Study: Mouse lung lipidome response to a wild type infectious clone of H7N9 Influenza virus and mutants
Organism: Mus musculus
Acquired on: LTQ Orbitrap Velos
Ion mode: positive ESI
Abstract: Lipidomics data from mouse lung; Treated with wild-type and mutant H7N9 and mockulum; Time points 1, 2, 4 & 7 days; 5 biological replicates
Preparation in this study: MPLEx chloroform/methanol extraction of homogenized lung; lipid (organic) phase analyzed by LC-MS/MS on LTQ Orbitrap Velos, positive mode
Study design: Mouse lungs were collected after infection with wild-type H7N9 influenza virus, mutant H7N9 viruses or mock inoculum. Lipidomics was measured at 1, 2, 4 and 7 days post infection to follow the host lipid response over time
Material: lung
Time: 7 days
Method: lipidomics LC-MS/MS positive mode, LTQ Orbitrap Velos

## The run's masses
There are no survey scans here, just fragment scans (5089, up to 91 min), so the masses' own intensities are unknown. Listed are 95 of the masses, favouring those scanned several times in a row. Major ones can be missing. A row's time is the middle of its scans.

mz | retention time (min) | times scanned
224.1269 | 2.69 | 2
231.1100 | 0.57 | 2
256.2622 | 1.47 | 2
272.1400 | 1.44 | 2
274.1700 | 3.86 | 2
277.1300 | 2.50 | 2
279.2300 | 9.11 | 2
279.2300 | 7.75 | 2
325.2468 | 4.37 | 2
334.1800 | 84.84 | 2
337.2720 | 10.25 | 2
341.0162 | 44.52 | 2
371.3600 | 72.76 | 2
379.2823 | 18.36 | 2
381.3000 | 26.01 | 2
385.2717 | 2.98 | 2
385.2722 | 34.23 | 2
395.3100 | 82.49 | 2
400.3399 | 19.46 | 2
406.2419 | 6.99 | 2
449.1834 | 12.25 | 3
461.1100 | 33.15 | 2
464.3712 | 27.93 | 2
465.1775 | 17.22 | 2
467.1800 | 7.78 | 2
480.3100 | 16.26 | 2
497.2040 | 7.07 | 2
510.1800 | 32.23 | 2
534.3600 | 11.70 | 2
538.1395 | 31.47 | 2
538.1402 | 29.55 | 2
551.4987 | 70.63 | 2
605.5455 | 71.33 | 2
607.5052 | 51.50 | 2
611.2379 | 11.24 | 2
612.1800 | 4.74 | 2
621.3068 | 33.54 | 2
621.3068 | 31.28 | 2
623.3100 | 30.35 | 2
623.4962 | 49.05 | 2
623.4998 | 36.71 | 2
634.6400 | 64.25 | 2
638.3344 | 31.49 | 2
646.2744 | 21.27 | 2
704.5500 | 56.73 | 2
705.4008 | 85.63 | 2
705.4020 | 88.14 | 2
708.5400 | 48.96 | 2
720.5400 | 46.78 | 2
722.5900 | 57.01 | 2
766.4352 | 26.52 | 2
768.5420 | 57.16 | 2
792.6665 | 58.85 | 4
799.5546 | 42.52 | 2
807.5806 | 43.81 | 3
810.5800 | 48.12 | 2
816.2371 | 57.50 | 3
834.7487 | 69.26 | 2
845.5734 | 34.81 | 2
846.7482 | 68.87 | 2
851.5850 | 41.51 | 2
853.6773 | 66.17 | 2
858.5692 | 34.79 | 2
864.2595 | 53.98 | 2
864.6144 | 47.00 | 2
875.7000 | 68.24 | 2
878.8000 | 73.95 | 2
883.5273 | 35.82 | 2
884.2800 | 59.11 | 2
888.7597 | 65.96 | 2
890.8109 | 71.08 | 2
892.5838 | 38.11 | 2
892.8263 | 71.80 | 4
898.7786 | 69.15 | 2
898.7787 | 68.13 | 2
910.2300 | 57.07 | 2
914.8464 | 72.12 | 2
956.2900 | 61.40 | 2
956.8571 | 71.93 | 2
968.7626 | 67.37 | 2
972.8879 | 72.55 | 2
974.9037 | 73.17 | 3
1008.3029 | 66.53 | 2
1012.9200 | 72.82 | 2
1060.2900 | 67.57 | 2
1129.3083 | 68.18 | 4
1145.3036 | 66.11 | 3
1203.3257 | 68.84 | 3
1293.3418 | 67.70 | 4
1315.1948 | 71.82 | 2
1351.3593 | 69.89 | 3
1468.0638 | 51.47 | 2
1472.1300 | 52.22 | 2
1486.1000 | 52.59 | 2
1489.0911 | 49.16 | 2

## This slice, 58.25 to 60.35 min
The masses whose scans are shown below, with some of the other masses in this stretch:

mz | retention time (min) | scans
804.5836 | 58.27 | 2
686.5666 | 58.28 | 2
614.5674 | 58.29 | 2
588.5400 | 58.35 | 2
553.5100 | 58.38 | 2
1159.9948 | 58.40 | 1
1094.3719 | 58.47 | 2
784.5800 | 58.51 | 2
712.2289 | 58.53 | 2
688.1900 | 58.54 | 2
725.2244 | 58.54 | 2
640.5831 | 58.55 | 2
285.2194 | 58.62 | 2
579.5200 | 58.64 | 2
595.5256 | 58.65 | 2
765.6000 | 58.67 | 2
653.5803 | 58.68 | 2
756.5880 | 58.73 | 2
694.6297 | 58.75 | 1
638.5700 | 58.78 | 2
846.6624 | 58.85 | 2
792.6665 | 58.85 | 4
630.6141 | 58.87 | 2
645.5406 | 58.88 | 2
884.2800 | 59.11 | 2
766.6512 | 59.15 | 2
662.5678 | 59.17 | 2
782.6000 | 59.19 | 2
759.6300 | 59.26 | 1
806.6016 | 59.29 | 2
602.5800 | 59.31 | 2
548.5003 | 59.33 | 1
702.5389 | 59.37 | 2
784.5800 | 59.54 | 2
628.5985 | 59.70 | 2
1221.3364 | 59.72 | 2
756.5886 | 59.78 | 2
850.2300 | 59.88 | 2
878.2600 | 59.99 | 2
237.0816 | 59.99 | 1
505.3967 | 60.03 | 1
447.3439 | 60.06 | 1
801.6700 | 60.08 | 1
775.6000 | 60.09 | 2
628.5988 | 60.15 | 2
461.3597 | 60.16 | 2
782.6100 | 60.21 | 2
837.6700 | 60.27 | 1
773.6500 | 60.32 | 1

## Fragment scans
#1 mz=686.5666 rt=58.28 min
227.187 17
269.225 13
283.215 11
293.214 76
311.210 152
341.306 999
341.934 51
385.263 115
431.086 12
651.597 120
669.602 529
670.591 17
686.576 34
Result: Best ion formula, uncertain: C43H76NO5+. Estimated probability 0.77.
Annotated peaks: m/z 686.576 precursor | m/z 341.306 C24H39N+•

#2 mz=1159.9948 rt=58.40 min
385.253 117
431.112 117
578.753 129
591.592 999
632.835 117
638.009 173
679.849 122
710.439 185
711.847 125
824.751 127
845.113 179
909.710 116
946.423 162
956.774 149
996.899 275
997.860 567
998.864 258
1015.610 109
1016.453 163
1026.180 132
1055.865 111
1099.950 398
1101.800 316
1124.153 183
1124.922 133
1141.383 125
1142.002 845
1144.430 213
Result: Best ion formula, uncertain: C70H136NaO10+. Another ion of the same compound would help confirm this.

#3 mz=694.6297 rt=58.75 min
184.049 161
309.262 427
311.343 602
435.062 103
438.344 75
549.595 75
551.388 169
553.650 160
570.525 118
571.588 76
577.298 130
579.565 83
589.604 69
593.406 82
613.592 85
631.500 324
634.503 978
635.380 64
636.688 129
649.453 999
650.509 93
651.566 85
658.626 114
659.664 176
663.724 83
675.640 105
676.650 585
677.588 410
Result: Best ion formula, uncertain: C43H84NO5+. This scan alone may not settle the call. Some main peaks are unassigned, so the spectrum may be mixed.

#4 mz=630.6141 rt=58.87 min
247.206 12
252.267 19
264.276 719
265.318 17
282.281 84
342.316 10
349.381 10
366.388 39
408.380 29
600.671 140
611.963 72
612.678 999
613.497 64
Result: The ion is C42H80NO2+. This scan alone may not settle the call. Some main peaks are unassigned, so the spectrum may be mixed.

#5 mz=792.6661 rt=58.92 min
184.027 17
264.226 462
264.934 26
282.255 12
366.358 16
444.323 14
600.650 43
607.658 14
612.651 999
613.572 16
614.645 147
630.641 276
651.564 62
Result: Probably HexCer 42:2;O2, C48H91NO8, as [M+H-H2O]+. This scan alone may not settle the call. Estimated probability 0.76.

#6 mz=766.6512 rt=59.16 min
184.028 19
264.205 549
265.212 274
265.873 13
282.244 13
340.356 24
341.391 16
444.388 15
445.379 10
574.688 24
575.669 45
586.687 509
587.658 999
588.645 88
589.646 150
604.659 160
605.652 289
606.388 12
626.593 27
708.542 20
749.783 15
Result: The ion is C46H88NO7+. This scan alone may not settle the call.

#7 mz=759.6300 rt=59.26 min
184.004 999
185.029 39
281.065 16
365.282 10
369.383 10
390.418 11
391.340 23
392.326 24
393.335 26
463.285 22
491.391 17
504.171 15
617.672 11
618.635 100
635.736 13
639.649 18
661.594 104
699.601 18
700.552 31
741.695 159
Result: Best ion formula, uncertain: C43H88N2O6P+. This scan alone may not settle the call.

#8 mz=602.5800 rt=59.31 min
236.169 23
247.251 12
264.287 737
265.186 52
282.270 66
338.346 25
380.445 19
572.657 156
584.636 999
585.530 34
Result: The ion is C40H76NO2+. This scan alone may not settle the call. Some main peaks are unassigned, so the spectrum may be mixed.

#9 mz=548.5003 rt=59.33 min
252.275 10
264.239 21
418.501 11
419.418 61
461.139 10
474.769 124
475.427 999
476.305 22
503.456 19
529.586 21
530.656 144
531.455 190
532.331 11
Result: The ion is C35H66NO3+. This scan alone may not settle the call. Some main peaks are unassigned, so the spectrum may be mixed.

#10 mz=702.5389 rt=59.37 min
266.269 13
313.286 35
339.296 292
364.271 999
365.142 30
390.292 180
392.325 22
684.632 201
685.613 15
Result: Best ion formula, uncertain: C39H77NO7P+. Estimated probability 0.73. Likely class: Glycerophospholipids.

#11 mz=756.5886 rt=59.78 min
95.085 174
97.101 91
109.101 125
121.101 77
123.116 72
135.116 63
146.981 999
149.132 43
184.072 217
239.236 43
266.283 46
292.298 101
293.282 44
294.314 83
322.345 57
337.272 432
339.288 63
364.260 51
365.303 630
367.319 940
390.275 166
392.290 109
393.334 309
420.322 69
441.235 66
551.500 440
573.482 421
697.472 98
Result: Best ion formula, uncertain: C43H83NO7P+. Estimated probability 0.69.
Annotated peaks: m/z 551.500 C35H67O4+ | m/z 420.322 C22H47NO4P+ | m/z 393.334 C25H45O3+ | m/z 392.290 C20H43NO4P+ | m/z 390.275 C20H41NO4P+ | m/z 367.319 C23H43O3+ | m/z 365.303 C23H41O3+ | m/z 339.288 C21H39O3+ | m/z 337.272 C21H37O3+ | m/z 322.345 C22H44N+ | m/z 294.314 C20H40N+ | m/z 293.282 C20H37O+ | m/z 292.298 C20H38N+ | m/z 266.283 C18H36N+ | m/z 239.236 C16H31O+ | m/z 184.072 C5H15NO4P+ | m/z 149.132 C11H17+ | m/z 135.116 C10H15+ | m/z 123.116 C9H15+ | m/z 121.101 C9H13+ | m/z 109.101 C8H13+ | m/z 97.101 C7H13+ | m/z 95.085 C7H11+

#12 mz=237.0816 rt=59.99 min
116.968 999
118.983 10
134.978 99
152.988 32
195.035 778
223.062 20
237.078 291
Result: Reads as inorganic or metal-containing ion. Estimated probability 0.93.

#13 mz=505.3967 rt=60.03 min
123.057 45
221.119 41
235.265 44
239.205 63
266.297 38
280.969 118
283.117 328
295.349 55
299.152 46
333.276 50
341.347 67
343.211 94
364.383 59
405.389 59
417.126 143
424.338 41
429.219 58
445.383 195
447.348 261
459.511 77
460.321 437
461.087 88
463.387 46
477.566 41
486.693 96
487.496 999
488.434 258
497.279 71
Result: Reads as siloxane background ion. This scan alone may not settle the call. Estimated probability 0.93.

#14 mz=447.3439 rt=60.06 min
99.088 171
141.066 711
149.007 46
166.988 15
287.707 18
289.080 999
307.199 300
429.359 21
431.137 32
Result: Best ion formula, uncertain: C28H47O4+. This scan alone may not settle the call. Some main peaks are unassigned, so the spectrum may be mixed.

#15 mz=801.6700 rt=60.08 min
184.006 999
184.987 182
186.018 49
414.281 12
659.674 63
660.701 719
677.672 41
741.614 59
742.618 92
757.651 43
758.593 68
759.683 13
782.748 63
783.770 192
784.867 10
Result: A weak lead: PE-Cer 44:2;O2, C46H91N2O6P, [M+H]+. What was isolated is the M+2 isotope of that ion. Estimated probability 0.64.

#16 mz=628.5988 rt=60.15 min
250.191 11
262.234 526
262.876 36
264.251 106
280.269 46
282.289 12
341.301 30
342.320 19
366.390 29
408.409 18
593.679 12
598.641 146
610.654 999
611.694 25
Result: The ion is C42H78NO2+. This scan alone may not settle the call. Some main peaks are unassigned, so the spectrum may be mixed.

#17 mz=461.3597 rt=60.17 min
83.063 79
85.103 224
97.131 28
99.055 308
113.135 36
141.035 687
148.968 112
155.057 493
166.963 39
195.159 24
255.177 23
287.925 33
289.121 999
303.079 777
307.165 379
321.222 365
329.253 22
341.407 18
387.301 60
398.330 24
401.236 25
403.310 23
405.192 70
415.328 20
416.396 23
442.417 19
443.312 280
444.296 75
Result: The ion is C29H49O4+. This scan alone may not settle the call. Some main peaks are unassigned, so the spectrum may be mixed.

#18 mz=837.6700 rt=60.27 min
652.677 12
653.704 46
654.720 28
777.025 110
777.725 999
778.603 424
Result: Best ion formula, uncertain: C47H93N2NaO6P+. What was isolated is the M+2 isotope of that ion.

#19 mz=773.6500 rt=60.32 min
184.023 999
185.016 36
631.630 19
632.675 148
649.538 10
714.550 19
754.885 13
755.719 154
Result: Best ion formula, uncertain: C44H90N2O6P+. This scan alone may not settle the call.

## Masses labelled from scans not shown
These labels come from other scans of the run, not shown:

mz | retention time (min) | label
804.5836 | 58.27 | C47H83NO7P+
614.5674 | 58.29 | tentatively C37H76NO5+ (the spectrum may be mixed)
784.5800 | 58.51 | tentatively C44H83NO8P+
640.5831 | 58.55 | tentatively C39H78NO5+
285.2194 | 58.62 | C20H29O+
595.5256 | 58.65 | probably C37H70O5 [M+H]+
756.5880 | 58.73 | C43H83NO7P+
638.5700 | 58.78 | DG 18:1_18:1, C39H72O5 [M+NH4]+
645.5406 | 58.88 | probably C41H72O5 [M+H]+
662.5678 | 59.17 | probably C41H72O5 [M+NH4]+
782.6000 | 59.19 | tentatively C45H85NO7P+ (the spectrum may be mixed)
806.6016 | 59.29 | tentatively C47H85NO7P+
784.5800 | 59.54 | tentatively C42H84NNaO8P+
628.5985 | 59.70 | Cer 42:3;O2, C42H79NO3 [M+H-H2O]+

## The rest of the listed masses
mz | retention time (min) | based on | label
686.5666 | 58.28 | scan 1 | tentatively C43H76NO5+
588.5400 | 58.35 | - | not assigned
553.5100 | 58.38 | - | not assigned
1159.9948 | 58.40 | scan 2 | tentatively C70H136NaO10+
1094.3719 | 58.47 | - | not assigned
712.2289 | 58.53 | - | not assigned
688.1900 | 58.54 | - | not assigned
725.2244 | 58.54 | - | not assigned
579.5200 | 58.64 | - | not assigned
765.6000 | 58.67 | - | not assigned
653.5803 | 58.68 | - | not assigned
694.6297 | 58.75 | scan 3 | tentatively C43H84NO5+ (the spectrum may be mixed)
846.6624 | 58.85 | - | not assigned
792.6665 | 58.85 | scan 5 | likely HexCer 42:2;O2, C48H91NO8 [M+H-H2O]+
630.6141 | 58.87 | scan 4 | probably C42H80NO2+ (the spectrum may be mixed)
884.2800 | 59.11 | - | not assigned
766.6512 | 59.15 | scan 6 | probably C46H88NO7+
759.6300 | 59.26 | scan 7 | tentatively C43H88N2O6P+
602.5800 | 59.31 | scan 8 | probably C40H76NO2+ (the spectrum may be mixed)
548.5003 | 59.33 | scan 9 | probably C35H66NO3+ (the spectrum may be mixed)
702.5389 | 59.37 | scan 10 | tentatively C39H77NO7P+
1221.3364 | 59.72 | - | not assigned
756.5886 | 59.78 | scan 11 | tentatively C43H83NO7P+
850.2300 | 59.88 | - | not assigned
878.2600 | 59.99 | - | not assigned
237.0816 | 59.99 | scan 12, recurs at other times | probably an inorganic or metal-containing ion (perhaps background, or a peak's tail)
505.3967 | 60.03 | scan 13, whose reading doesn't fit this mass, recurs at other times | not assigned (perhaps background, or a peak's tail)
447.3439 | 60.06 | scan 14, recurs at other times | tentatively C28H47O4+ (the spectrum may be mixed) (perhaps background, or a peak's tail)
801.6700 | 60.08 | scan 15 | perhaps an isotope peak of C46H92N2O6P+
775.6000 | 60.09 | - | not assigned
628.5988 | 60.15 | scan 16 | probably C42H78NO2+ (the spectrum may be mixed)
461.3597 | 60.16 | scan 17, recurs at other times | probably C29H49O4+ (the spectrum may be mixed) (perhaps background, or a peak's tail)
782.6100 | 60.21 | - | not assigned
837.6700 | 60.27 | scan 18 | perhaps an isotope peak of C47H93N2NaO6P+
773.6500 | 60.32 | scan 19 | tentatively C44H90N2O6P+